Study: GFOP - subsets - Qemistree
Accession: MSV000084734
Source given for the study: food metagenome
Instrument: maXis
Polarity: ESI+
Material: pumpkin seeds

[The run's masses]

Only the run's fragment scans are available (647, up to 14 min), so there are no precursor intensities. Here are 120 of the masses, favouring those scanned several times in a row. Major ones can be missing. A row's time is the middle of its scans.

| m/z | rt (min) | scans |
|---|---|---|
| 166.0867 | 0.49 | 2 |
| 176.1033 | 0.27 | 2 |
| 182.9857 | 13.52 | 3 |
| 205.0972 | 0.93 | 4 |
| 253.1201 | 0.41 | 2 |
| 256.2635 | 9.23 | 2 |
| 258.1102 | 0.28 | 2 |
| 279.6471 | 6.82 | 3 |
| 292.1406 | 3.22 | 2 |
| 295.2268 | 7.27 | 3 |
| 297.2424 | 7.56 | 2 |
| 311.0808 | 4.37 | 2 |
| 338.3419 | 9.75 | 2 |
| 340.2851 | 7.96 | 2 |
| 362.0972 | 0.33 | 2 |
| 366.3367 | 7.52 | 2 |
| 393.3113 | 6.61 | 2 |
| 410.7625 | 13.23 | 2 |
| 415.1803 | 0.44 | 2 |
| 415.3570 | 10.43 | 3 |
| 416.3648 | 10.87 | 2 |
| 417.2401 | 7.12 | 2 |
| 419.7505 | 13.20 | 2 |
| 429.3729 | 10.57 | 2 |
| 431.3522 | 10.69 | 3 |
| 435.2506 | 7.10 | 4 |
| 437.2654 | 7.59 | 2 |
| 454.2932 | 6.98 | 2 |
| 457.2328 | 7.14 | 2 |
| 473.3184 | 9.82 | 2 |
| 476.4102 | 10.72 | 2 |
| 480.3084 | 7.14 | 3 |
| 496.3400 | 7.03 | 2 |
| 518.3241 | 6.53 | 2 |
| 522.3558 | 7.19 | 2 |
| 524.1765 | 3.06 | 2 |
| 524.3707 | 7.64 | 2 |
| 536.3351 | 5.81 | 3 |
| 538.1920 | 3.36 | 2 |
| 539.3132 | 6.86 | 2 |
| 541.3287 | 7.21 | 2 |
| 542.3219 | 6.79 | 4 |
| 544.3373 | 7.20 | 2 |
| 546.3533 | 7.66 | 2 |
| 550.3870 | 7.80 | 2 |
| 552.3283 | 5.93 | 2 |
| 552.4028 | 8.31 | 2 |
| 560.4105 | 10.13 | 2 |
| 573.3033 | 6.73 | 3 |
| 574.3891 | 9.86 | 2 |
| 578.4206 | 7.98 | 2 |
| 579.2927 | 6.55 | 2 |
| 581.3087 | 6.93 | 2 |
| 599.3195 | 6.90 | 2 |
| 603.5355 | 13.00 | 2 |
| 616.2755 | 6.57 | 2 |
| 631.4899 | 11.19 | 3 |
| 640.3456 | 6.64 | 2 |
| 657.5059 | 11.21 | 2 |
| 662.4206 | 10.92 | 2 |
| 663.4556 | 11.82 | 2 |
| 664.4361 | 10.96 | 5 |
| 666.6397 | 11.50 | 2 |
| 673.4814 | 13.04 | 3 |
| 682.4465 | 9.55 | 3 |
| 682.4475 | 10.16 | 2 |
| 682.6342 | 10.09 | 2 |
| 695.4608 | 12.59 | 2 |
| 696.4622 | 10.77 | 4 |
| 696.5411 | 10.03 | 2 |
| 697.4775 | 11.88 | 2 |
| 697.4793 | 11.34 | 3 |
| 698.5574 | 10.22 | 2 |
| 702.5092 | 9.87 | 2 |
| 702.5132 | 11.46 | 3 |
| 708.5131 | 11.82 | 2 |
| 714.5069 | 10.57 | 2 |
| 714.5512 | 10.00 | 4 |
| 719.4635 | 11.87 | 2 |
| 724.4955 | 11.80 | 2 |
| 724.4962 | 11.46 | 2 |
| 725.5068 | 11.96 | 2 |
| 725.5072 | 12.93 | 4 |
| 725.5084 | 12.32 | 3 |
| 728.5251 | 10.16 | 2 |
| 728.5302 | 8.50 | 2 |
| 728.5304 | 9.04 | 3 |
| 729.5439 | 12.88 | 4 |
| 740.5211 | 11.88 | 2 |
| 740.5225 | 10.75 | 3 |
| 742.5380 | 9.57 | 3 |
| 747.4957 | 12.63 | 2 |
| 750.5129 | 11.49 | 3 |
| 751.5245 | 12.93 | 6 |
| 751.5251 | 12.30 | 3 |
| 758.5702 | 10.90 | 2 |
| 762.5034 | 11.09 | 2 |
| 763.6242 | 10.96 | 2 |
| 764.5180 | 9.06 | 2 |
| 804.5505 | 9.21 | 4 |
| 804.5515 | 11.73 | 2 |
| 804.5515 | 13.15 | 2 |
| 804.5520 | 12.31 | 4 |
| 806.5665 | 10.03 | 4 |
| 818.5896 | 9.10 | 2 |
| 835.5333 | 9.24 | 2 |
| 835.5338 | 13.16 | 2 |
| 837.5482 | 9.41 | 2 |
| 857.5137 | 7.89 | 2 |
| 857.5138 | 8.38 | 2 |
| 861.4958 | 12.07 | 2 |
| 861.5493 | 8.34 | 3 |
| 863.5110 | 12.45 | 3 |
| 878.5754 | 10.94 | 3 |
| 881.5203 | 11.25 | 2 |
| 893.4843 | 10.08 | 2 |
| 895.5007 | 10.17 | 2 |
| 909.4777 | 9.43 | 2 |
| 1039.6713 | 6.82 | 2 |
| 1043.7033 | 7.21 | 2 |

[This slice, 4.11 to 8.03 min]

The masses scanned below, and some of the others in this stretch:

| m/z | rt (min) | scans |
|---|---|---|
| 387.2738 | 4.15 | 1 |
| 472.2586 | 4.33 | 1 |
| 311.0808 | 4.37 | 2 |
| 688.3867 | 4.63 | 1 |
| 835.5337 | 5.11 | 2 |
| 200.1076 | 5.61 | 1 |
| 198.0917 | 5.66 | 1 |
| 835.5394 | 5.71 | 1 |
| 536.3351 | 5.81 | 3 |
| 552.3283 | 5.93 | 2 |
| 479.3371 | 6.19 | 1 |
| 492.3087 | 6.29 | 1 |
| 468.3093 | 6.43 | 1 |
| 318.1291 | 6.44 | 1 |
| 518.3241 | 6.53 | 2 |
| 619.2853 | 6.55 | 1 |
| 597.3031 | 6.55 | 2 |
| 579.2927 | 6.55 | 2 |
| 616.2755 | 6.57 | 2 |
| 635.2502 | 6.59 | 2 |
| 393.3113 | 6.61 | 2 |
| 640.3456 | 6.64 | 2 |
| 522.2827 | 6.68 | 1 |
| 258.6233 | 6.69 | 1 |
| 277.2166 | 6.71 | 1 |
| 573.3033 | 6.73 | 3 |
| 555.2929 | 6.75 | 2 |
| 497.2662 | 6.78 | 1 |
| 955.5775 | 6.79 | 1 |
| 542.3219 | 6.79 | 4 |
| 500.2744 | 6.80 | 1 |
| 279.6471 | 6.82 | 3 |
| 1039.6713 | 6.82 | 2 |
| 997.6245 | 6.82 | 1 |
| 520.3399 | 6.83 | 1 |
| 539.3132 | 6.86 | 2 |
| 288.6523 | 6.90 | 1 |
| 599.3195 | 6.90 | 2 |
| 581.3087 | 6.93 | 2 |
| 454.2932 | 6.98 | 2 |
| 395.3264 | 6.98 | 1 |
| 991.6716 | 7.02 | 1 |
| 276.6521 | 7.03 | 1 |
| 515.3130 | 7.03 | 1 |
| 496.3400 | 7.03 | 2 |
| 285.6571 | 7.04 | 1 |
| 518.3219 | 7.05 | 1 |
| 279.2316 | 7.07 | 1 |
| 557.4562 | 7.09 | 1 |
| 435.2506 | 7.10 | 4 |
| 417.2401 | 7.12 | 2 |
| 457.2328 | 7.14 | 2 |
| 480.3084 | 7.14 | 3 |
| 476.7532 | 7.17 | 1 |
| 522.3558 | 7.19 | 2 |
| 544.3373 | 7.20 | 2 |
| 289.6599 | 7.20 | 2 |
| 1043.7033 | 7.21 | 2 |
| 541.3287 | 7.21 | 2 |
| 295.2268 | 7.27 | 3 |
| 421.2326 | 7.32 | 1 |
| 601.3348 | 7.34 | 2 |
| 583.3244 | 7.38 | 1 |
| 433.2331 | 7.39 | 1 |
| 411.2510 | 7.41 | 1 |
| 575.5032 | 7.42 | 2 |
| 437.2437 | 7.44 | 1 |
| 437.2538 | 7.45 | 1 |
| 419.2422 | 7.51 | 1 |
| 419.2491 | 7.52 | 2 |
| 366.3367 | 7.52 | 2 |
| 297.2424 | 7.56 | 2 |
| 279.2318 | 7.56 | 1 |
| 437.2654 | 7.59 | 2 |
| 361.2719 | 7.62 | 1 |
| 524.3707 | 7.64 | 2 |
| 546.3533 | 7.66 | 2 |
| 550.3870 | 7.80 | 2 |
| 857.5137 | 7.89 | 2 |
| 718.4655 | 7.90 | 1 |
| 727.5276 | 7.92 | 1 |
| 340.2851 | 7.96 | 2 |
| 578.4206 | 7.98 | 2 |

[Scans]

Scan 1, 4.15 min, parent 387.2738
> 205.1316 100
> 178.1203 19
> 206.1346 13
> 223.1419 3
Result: Ion formula C20H36N4NaO2+; adduct and structure open.
Peak formulas, by exact mass:
- 178.1203 C9H17NNaO+
- 205.1316 C10H18N2NaO+

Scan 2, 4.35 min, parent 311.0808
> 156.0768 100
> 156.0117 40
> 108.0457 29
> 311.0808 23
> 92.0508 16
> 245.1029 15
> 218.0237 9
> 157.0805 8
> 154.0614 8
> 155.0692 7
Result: Likely Sulfadimethoxine, COc1cc(NS(=O)(=O)c2ccc(N)cc2)nc(OC)n1 (C12H14N4O4S, [M+H]+). Likely class: Benzene and substituted derivatives.
Ranked candidates for C12H14N4O4S [M+H]+:
- Sulfadimethoxine, COc1cc(NS(=O)(=O)c2ccc(N)cc2)nc(OC)n1: 0.79
- sulphamoprine, COc1cc(OC)nc(NS(=O)(=O)c2ccc(N)cc2)n1: 0.09
- Sulfadoxine, COc1ncnc(NS(=O)(=O)c2ccc(N)cc2)c1OC: 0.05
- not listed: 0.07
Peak formulas, by exact mass:
- 92.0508 C6H6N+ from *c1ccc(N)cc1
- 108.0457 C6H6NO+
- 154.0614 C6H8N3O2+ from *Nc1cc(OC)nc(OC)n1
- 156.0117 C6H6NO2S+ from *S(=O)(=O)c1ccc(N)cc1
- 156.0768 C6H10N3O2+ from *Nc1cc(OC)nc(OC)n1
- 218.0237 C6H8N3O4S+ from *S(=O)(=O)Nc1cc(OC)nc(OC)n1
- 311.0808 C12H15N4O4S+ (precursor)

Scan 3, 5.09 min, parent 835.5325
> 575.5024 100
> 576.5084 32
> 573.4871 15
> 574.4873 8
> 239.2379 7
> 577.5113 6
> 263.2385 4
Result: Ion formula C43H80O13P+; adduct and structure open.

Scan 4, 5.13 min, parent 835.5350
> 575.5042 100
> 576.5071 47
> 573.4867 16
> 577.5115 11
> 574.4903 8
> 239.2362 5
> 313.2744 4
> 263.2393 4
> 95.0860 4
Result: Ion formula C43H80O13P+; adduct and structure open.

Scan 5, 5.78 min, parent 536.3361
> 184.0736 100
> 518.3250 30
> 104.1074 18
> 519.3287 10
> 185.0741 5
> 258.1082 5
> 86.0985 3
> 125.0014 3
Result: Likely formula C26H50NO8P ([M+H]+, ion C26H51NO8P+). Likely class: Glycerophospholipids.
Peak formulas, by exact mass:
- 104.1074 C5H14NO+
- 184.0736 C5H15NO4P+
- 518.3250 C26H49NO7P+ (H2O lost)

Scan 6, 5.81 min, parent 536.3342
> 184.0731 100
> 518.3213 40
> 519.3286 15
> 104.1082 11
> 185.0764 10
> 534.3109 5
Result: Probably PC 18:1, C26H50NO8P, as [M+H]+. This scan alone may not settle the call.
Peak formulas, by exact mass:
- 104.1082 C5H14NO+

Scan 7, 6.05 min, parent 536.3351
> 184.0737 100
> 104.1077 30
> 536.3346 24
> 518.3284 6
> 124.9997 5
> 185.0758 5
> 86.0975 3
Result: Tentatively the lipid LPC 18:2;O (C26H50NO8P, [M+H]+).
Peak formulas, by exact mass:
- 104.1077 C5H14NO+
- 124.9997 C2H6O4P+
- 184.0737 C5H15NO4P+
- 536.3346 C26H51NO8P+ (precursor)

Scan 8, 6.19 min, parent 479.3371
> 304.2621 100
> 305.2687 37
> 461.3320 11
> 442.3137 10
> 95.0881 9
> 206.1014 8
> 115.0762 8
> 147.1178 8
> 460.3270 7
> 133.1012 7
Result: Ion formula probably C28H47O6+.
Ranked candidates for C28H46O6 [M+H]+:
- Dolicholide, C=C(C(C)C)C(O)C(O)C(C)C1CCC2C3COC(=O)C4CC(O)C(O)CC4(C)C3CCC12C: 0.13
- CC1CC2(OC3CC4C5CCC6CC(O)C(O)CC6(C)C5C(O)CC4(C)C3C2(C)O)OC1(C)C: 0.08
- not listed: 0.79
Peak formulas, by exact mass:
- 115.0762 C6H11O2+
- 133.1012 C10H13+
- 147.1178 C11H15+

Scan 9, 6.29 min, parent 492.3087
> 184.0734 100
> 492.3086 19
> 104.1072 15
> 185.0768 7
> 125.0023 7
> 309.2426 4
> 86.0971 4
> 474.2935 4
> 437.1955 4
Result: LPC 16:2, C24H46NO7P, [M+H]+; lysophosphatidylcholine by its class-specific fragments.
Peak formulas, by exact mass:
- 86.0971 C5H12N+
- 104.1072 C5H14NO+
- 184.0734 C5H15NO4P+
- 492.3086 C24H47NO7P+ (precursor)

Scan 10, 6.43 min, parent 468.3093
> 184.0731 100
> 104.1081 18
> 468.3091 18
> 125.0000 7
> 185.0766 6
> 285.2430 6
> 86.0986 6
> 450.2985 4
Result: [M+H]+ of LPC 14:0, C22H46NO7P (rule-based lipid annotation).
Peak formulas, by exact mass:
- 104.1081 C5H14NO+
- 125.0000 C2H6O4P+
- 285.2430 C17H33O3+
- 468.3091 C22H47NO7P+ (precursor)

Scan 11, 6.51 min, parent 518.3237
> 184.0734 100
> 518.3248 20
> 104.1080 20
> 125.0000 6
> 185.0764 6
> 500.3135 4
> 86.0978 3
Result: LPC 18:3, C26H48NO7P, [M+H]+; lysophosphatidylcholine by its class-specific fragments. The chain is known only by its carbons and double bonds.
Peak formulas, by exact mass:
- 104.1080 C5H14NO+
- 125.0000 C2H6O4P+
- 184.0734 C5H15NO4P+
- 518.3248 C26H49NO7P+ (precursor)

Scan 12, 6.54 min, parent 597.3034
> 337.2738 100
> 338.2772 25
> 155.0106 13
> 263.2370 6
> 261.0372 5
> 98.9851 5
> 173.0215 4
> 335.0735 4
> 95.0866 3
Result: Ion formula C27H50O12P+; adduct and structure open.

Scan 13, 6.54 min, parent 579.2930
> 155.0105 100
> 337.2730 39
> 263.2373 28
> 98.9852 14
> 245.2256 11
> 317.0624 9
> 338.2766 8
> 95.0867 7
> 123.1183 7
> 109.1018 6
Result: Ion formula probably C27H48O11P+. Likely class: Glycerophospholipids.
Peak formulas, by exact mass:
- 95.0867 C7H11+
- 98.9852 H4O4P+
- 109.1018 C8H13+
- 123.1183 C9H15+
- 155.0105 C3H8O5P+
- 263.2373 C18H31O+

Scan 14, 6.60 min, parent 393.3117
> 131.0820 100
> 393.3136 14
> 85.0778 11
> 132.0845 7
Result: Ion formula probably C23H41N2O3+. Likely class: Carboxylic acids and derivatives.
Peak formulas, by exact mass:
- 131.0820 C5H11N2O2+
- 393.3136 C23H41N2O3+ (precursor)

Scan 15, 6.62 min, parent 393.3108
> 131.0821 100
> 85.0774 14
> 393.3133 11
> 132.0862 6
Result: Tentative formulas, best first: C23H41N2O3+ 0.51. Top candidate: [M+H]+ of C23H40N2O3. If C23H41N2O3+: fragments: 131.0821 C5H11N2O2+, 85.0774 C4H9N2+. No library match.

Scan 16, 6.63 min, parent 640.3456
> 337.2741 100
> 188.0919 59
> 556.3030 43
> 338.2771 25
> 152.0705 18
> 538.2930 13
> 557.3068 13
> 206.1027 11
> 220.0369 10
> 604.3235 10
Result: Likely formula C29H54NO12P ([M+H]+, ion C29H55NO12P+). Likely class: Glycerophospholipids.
Ranked candidates for C29H54NO12P [M+H]+:
- CCCCCC=CCC=CCCCCCCCC(=O)OCC(O)COP(=O)(O)OCCNCC1(O)OCC(O)C(O)C1O: 0.44
- CCCCCC=CCC=CCCCCCCCC(=O)OC(CO)COP(=O)(O)OCCNCC1(O)OCC(O)C(O)C1O: 0.27
- Hexosyl LPE 18:2, CCCCCC=CCC=CCCCCCCCC(=O)OC(CO)COP(=O)(O)OCCNC1OC(CO)C(O)C(O)C1O: 0.06
- not listed: 0.23
Peak formulas, by exact mass:
- 152.0705 C8H10NO2+
- 188.0919 C8H14NO4+
- 206.1027 C8H16NO5+

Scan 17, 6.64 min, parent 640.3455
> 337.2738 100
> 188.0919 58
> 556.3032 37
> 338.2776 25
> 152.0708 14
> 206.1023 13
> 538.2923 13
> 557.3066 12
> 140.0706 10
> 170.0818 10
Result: Likely formula C29H54NO12P ([M+H]+, ion C29H55NO12P+). Likely class: Glycerophospholipids.
Ranked candidates for C29H54NO12P [M+H]+:
- CCCCCC=CCC=CCCCCCCCC(=O)OCC(O)COP(=O)(O)OCCNCC1(O)OCC(O)C(O)C1O: 0.44
- CCCCCC=CCC=CCCCCCCCC(=O)OC(CO)COP(=O)(O)OCCNCC1(O)OCC(O)C(O)C1O: 0.27
- Hexosyl LPE 18:2, CCCCCC=CCC=CCCCCCCCC(=O)OC(CO)COP(=O)(O)OCCNC1OC(CO)C(O)C(O)C1O: 0.06
- not listed: 0.23
Peak formulas, by exact mass:
- 140.0706 C7H10NO2+
- 152.0708 C8H10NO2+
- 170.0818 C8H12NO3+
- 188.0919 C8H14NO4+
- 206.1023 C8H16NO5+

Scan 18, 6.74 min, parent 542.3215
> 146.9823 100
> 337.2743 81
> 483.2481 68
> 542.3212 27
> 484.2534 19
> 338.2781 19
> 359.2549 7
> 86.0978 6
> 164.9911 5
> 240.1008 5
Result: Likely formula C26H50NO7P ([M+Na]+, ion C26H50NNaO7P+). Likely class: Glycerophospholipids.
Peak formulas, by exact mass:
- 86.0978 C5H12N+
- 146.9823 C2H5NaO4P+
- 337.2743 C21H37O3+
- 542.3212 C26H50NNaO7P+ (precursor)

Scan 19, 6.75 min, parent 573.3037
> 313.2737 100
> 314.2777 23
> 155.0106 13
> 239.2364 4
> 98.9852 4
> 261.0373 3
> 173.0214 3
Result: Ion formula C25H50O12P+; adduct and structure open.

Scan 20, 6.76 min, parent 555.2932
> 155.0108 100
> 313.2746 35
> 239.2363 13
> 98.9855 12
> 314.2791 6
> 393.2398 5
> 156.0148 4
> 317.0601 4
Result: Probably LPI 16:0, C25H49O12P, as [M+H-H2O]+. This scan alone may not settle the call.
Peak formulas, by exact mass:
- 98.9855 H4O4P+
- 155.0108 C3H8O5P+
- 313.2746 C19H37O3+

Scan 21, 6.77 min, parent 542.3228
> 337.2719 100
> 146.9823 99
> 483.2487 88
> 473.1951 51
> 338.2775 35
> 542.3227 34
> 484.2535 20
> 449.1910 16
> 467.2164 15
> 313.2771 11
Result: Likely formula C26H50NO7P ([M+Na]+, ion C26H50NNaO7P+).

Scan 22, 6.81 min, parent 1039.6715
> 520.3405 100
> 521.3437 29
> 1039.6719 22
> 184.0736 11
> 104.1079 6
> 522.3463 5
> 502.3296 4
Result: Comes out with scan 18, and together they fit one molecule, C26H50NO7P, as [M+Na]+ there and [2M+H]+ here. That would make the ion C52H101N2O14P2+.

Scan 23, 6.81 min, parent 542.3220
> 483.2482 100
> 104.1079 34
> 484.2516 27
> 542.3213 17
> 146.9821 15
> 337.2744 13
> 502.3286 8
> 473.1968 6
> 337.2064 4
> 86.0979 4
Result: Ion formula C26H50NNaO7P+; adduct and structure open.

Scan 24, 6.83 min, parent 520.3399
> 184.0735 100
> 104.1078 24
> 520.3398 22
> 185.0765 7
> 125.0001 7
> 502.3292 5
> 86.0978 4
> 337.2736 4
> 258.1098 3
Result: Elutes with scan 18, and together they fit one molecule, C26H50NO7P, as [M+Na]+ there and [M+H]+ here. Lipid: LPC 18:2 (C26H50NO7P, [M+H]+). Double-bond position and branching are not determined.
Peak formulas, by exact mass:
- 86.0978 C5H12N+
- 104.1078 C5H14NO+
- 125.0001 C2H6O4P+
- 184.0735 C5H15NO4P+
- 520.3398 C26H51NO7P+ (precursor)

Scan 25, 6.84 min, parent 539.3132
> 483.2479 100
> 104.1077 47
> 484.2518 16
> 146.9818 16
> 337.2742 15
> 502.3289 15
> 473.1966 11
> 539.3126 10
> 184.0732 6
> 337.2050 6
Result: Ion formula probably C29H48O7P+. Another ion of the same compound would help confirm this.

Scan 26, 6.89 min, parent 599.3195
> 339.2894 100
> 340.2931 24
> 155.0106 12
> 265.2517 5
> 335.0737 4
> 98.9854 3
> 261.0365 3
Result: Ion formula C27H52O12P+; adduct and structure open.

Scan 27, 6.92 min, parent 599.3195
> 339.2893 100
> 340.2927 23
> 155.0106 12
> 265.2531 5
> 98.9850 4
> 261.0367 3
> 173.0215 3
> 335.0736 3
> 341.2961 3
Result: Ion formula C27H52O12P+; adduct and structure open.

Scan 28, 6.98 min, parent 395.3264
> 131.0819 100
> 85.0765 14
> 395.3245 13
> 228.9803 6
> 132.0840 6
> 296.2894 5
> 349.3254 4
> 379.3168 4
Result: Ion formula probably C23H43N2O3+. Likely class: Carboxylic acids and derivatives.
Peak formulas, by exact mass:
- 85.0765 C4H9N2+
- 131.0819 C5H11N2O2+
- 395.3245 C23H43N2O3+ (precursor)

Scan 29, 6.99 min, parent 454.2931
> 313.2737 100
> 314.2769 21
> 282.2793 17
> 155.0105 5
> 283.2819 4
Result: [M+H]+ of LPE 16:0, C21H44NO7P (rule-based lipid annotation). The spectrum gives chain length, not branching or attachment site.
Peak formulas, by exact mass:
- 155.0105 C3H8O5P+

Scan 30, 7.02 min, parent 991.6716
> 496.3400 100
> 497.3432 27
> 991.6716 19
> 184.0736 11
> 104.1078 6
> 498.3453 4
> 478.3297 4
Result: Ion formula C48H101N2O14P2+; adduct and structure open. Likely class: Glycerophospholipids.
Peak formulas, by exact mass:
- 104.1078 C5H14NO+
- 184.0736 C5H15NO4P+
- 991.6716 C48H101N2O14P2+ (precursor)

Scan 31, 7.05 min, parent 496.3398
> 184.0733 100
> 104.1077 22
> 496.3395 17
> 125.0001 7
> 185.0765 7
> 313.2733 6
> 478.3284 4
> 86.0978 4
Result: LPC 16:0, C24H50NO7P, [M+H]+; lysophosphatidylcholine by its class-specific fragments. Branching and the place of the chain on the backbone are not determined.
Peak formulas, by exact mass:
- 86.0978 C5H12N+
- 104.1077 C5H14NO+
- 125.0001 C2H6O4P+
- 184.0733 C5H15NO4P+
- 496.3395 C24H51NO7P+ (precursor)

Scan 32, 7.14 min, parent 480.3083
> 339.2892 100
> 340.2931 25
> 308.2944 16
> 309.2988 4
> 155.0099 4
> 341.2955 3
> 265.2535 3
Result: [M+H]+ of LPE 18:1, C23H46NO7P (rule-based lipid annotation).

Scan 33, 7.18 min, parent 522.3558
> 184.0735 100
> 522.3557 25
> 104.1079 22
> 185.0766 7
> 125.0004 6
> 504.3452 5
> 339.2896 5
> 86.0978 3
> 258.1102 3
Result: Level 3: LPC 18:1 | C26H52NO7P | [M+H]+. The chain is known only by its carbons and double bonds.
Peak formulas, by exact mass:
- 104.1079 C5H14NO+
- 125.0004 C2H6O4P+
- 184.0735 C5H15NO4P+
- 522.3557 C26H53NO7P+ (precursor)

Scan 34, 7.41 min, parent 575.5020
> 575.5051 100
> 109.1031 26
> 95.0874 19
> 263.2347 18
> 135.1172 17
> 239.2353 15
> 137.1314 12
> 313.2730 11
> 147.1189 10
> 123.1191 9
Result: Ion formula probably C37H67O4+. The call may need more than this one scan.

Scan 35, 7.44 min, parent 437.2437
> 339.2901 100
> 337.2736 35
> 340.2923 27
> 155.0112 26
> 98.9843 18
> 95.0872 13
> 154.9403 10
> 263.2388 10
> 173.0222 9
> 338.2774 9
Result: Formula: undetermined. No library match.

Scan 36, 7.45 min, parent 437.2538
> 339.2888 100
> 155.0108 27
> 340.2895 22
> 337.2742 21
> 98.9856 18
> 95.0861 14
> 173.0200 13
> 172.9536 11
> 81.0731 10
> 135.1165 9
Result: Fragments with one fitting formula: 95.0861 C7H11+. Formula: undetermined. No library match.

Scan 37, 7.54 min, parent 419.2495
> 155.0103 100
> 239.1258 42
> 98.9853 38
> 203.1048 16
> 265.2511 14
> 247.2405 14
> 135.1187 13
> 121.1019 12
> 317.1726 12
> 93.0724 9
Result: Fragments with one fitting formula: 121.1019 C9H13+. Formula: undetermined. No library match.

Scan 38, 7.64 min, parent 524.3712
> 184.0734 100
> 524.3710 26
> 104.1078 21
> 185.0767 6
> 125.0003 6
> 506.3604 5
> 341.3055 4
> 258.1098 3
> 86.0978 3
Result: Level 3: LPC 18:0 | C26H54NO7P | [M+H]+.
Peak formulas, by exact mass:
- 104.1078 C5H14NO+
- 125.0003 C2H6O4P+
- 184.0734 C5H15NO4P+
- 524.3710 C26H55NO7P+ (precursor)

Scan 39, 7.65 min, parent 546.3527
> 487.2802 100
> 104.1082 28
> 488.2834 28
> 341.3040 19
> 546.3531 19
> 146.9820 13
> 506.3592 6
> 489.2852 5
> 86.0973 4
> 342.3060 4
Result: Appears at about the same time as scan 38, and the two masses fit one molecule, C26H54NO7P, as [M+H]+ there and [M+Na]+ here. [M+Na]+ of LPC 18:0, C26H54NO7P; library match, given at the level the spectrum supports. Compound class: lysophosphatidylcholine.
Peak formulas, by exact mass:
- 86.0973 C5H12N+
- 104.1082 C5H14NO+
- 146.9820 C2H5NaO4P+
- 487.2802 C23H45NaO7P+ (C3H9N lost)

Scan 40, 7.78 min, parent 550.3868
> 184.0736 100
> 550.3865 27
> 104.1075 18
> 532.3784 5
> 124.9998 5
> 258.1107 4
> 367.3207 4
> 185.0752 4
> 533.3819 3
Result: LPC 20:1, C28H56NO7P, [M+H]+; lysophosphatidylcholine by its class-specific fragments.
Peak formulas, by exact mass:
- 104.1075 C5H14NO+
- 124.9998 C2H6O4P+
- 184.0736 C5H15NO4P+
- 258.1107 C8H21NO6P+
- 532.3784 C28H55NO6P+ (H2O lost)
- 550.3865 C28H57NO7P+ (precursor)

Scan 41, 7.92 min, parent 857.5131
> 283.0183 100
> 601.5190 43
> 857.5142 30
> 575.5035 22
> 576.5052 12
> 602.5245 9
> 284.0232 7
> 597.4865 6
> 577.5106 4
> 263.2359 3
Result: Ion formula C43H79NaO13P+; adduct and structure open.

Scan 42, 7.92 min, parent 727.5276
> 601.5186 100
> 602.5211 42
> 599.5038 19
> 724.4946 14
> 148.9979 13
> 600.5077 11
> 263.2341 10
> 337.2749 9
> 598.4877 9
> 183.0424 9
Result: Ion formula C41H76O8P+; adduct and structure open.

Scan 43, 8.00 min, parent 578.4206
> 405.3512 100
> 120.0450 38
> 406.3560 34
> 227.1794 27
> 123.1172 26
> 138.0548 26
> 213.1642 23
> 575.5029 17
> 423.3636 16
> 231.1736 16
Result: Ion formula probably C37H56NO4+.

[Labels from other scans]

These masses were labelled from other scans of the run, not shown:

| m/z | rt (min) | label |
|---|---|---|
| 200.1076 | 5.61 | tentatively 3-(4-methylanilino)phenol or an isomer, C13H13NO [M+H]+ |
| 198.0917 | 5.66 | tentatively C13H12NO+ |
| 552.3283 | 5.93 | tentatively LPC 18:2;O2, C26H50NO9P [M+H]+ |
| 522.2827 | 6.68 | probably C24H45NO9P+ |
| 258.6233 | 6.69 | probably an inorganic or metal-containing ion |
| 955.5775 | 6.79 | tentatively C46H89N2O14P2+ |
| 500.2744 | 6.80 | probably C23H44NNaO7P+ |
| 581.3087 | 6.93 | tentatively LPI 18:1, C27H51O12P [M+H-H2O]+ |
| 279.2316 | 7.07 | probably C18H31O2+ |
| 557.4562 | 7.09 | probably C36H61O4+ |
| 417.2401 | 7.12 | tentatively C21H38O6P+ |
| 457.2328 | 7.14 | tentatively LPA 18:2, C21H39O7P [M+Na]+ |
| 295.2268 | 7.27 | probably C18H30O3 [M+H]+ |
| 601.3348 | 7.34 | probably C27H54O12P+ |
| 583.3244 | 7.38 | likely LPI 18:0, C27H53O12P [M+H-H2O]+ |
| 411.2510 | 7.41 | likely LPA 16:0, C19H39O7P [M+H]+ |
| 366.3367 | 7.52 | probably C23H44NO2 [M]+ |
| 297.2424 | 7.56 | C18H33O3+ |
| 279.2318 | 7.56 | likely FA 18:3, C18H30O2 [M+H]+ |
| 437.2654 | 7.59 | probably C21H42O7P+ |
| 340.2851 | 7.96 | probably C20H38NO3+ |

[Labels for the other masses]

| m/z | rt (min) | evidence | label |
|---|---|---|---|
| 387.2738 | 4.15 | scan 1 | C20H36N4NaO2+ |
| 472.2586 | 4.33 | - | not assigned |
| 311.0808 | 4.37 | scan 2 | likely Sulfadimethoxine, C12H14N4O4S [M+H]+, often an added standard |
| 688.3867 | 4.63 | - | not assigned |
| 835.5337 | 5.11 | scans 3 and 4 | probably C43H80O13P+ |
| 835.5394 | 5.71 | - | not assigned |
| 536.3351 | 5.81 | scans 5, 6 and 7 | likely PC 18:1, C26H50NO8P [M+H]+ |
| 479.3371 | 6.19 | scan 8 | tentatively C28H47O6+ |
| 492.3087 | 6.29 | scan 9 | LPC 16:2, C24H46NO7P [M+H]+ |
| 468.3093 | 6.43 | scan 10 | LPC 14:0, C22H46NO7P [M+H]+ |
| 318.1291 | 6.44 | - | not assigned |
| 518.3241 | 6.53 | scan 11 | LPC 18:3, C26H48NO7P [M+H]+ |
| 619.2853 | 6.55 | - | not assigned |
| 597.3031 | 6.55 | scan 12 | probably C27H50O12P+ |
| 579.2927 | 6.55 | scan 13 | tentatively C27H48O11P+ |
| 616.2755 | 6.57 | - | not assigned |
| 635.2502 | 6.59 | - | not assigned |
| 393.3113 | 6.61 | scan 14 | tentatively C23H41N2O3+ |
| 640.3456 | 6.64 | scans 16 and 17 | probably C29H54NO12P [M+H]+ |
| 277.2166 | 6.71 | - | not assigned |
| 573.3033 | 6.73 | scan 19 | probably C25H50O12P+ |
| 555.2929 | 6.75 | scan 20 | likely LPI 16:0, C25H49O12P [M+H-H2O]+ |
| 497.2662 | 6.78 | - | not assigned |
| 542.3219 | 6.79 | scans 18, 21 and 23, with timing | probably [M+Na]+ of the molecule that gives 520.3399 (LPC 18:2) |
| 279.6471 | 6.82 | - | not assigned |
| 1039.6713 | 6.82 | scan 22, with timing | probably [2M+H]+ of the molecule that gives 520.3399 (LPC 18:2) |
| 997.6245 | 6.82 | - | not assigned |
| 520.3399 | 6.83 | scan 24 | LPC 18:2, C26H50NO7P [M+H]+ |
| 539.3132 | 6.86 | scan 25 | tentatively C29H48O7P+ |
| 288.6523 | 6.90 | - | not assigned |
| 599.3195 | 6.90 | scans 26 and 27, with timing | probably [M+H]+ of the molecule that gives 581.3087 (tentatively LPI 18:1) |
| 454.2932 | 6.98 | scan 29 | LPE 16:0, C21H44NO7P [M+H]+ |
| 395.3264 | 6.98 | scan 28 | tentatively C23H43N2O3+ |
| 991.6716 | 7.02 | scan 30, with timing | probably [2M+H]+ of the molecule that gives 496.3400 (LPC 16:0) |
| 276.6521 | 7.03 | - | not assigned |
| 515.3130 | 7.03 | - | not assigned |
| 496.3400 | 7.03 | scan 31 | LPC 16:0, C24H50NO7P [M+H]+ |
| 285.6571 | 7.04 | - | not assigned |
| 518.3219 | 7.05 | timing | probably [M+Na]+ of the molecule that gives 496.3400 (LPC 16:0) |
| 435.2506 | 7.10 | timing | probably [M+H]+ of the molecule that gives 457.2328 (tentatively LPA 18:2) |
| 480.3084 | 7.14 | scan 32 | LPE 18:1, C23H46NO7P [M+H]+ |
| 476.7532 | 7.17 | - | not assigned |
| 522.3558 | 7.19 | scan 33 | LPC 18:1, C26H52NO7P [M+H]+ |
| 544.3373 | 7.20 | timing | probably [M+Na]+ of the molecule that gives 522.3558 (LPC 18:1) |
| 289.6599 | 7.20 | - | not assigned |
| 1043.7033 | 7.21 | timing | probably [2M+H]+ of the molecule that gives 522.3558 (LPC 18:1) |
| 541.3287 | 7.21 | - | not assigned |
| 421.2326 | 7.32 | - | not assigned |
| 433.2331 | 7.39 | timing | probably [M+Na]+ of the molecule that gives 411.2510 (likely LPA 16:0) |
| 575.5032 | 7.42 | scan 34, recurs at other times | tentatively C37H67O4+ (perhaps background, or a peak's tail) |
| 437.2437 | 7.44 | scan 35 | not assigned |
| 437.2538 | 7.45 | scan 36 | not assigned |
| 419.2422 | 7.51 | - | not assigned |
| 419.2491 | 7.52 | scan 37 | not assigned |
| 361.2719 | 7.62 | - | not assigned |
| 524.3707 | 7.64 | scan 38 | LPC 18:0, C26H54NO7P [M+H]+ |
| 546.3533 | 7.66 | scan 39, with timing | probably [M+Na]+ of the molecule that gives 524.3707 (LPC 18:0) |
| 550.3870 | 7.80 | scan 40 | LPC 20:1, C28H56NO7P [M+H]+ |
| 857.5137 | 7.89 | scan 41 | probably C43H79NaO13P+ |
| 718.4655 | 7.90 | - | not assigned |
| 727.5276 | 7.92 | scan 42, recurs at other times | probably C41H76O8P+ (perhaps background, or a peak's tail) |
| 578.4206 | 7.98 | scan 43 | tentatively C37H56NO4+ |

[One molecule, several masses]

- At 6.83 min, 3 masses probably come from one molecule, LPC 18:2 (C26H50NO7P): 520.3399 [M+H]+, 542.3219 [M+Na]+ and 1039.6713 [2M+H]+.
- At 6.93 min, 2 masses probably come from one molecule, tentatively LPI 18:1 (C27H51O12P): 581.3087 [M+H-H2O]+ and 599.3195 [M+H]+.
- At 7.03 min, 3 masses probably come from one molecule, LPC 16:0 (C24H50NO7P): 496.3400 [M+H]+, 518.3219 [M+Na]+ and 991.6716 [2M+H]+.
- At 7.14 min, 2 masses probably come from one molecule, tentatively LPA 18:2 (C21H39O7P): 457.2328 [M+Na]+ and 435.2506 [M+H]+.
- At 7.19 min, 3 masses probably come from one molecule, LPC 18:1 (C26H52NO7P): 522.3558 [M+H]+, 544.3373 [M+Na]+ and 1043.7033 [2M+H]+.
- At 7.41 min, 2 masses probably come from one molecule, likely LPA 16:0 (C19H39O7P): 411.2510 [M+H]+ and 433.2331 [M+Na]+.
- At 7.64 min, 2 masses probably come from one molecule, LPC 18:0 (C26H54NO7P): 524.3707 [M+H]+ and 546.3533 [M+Na]+.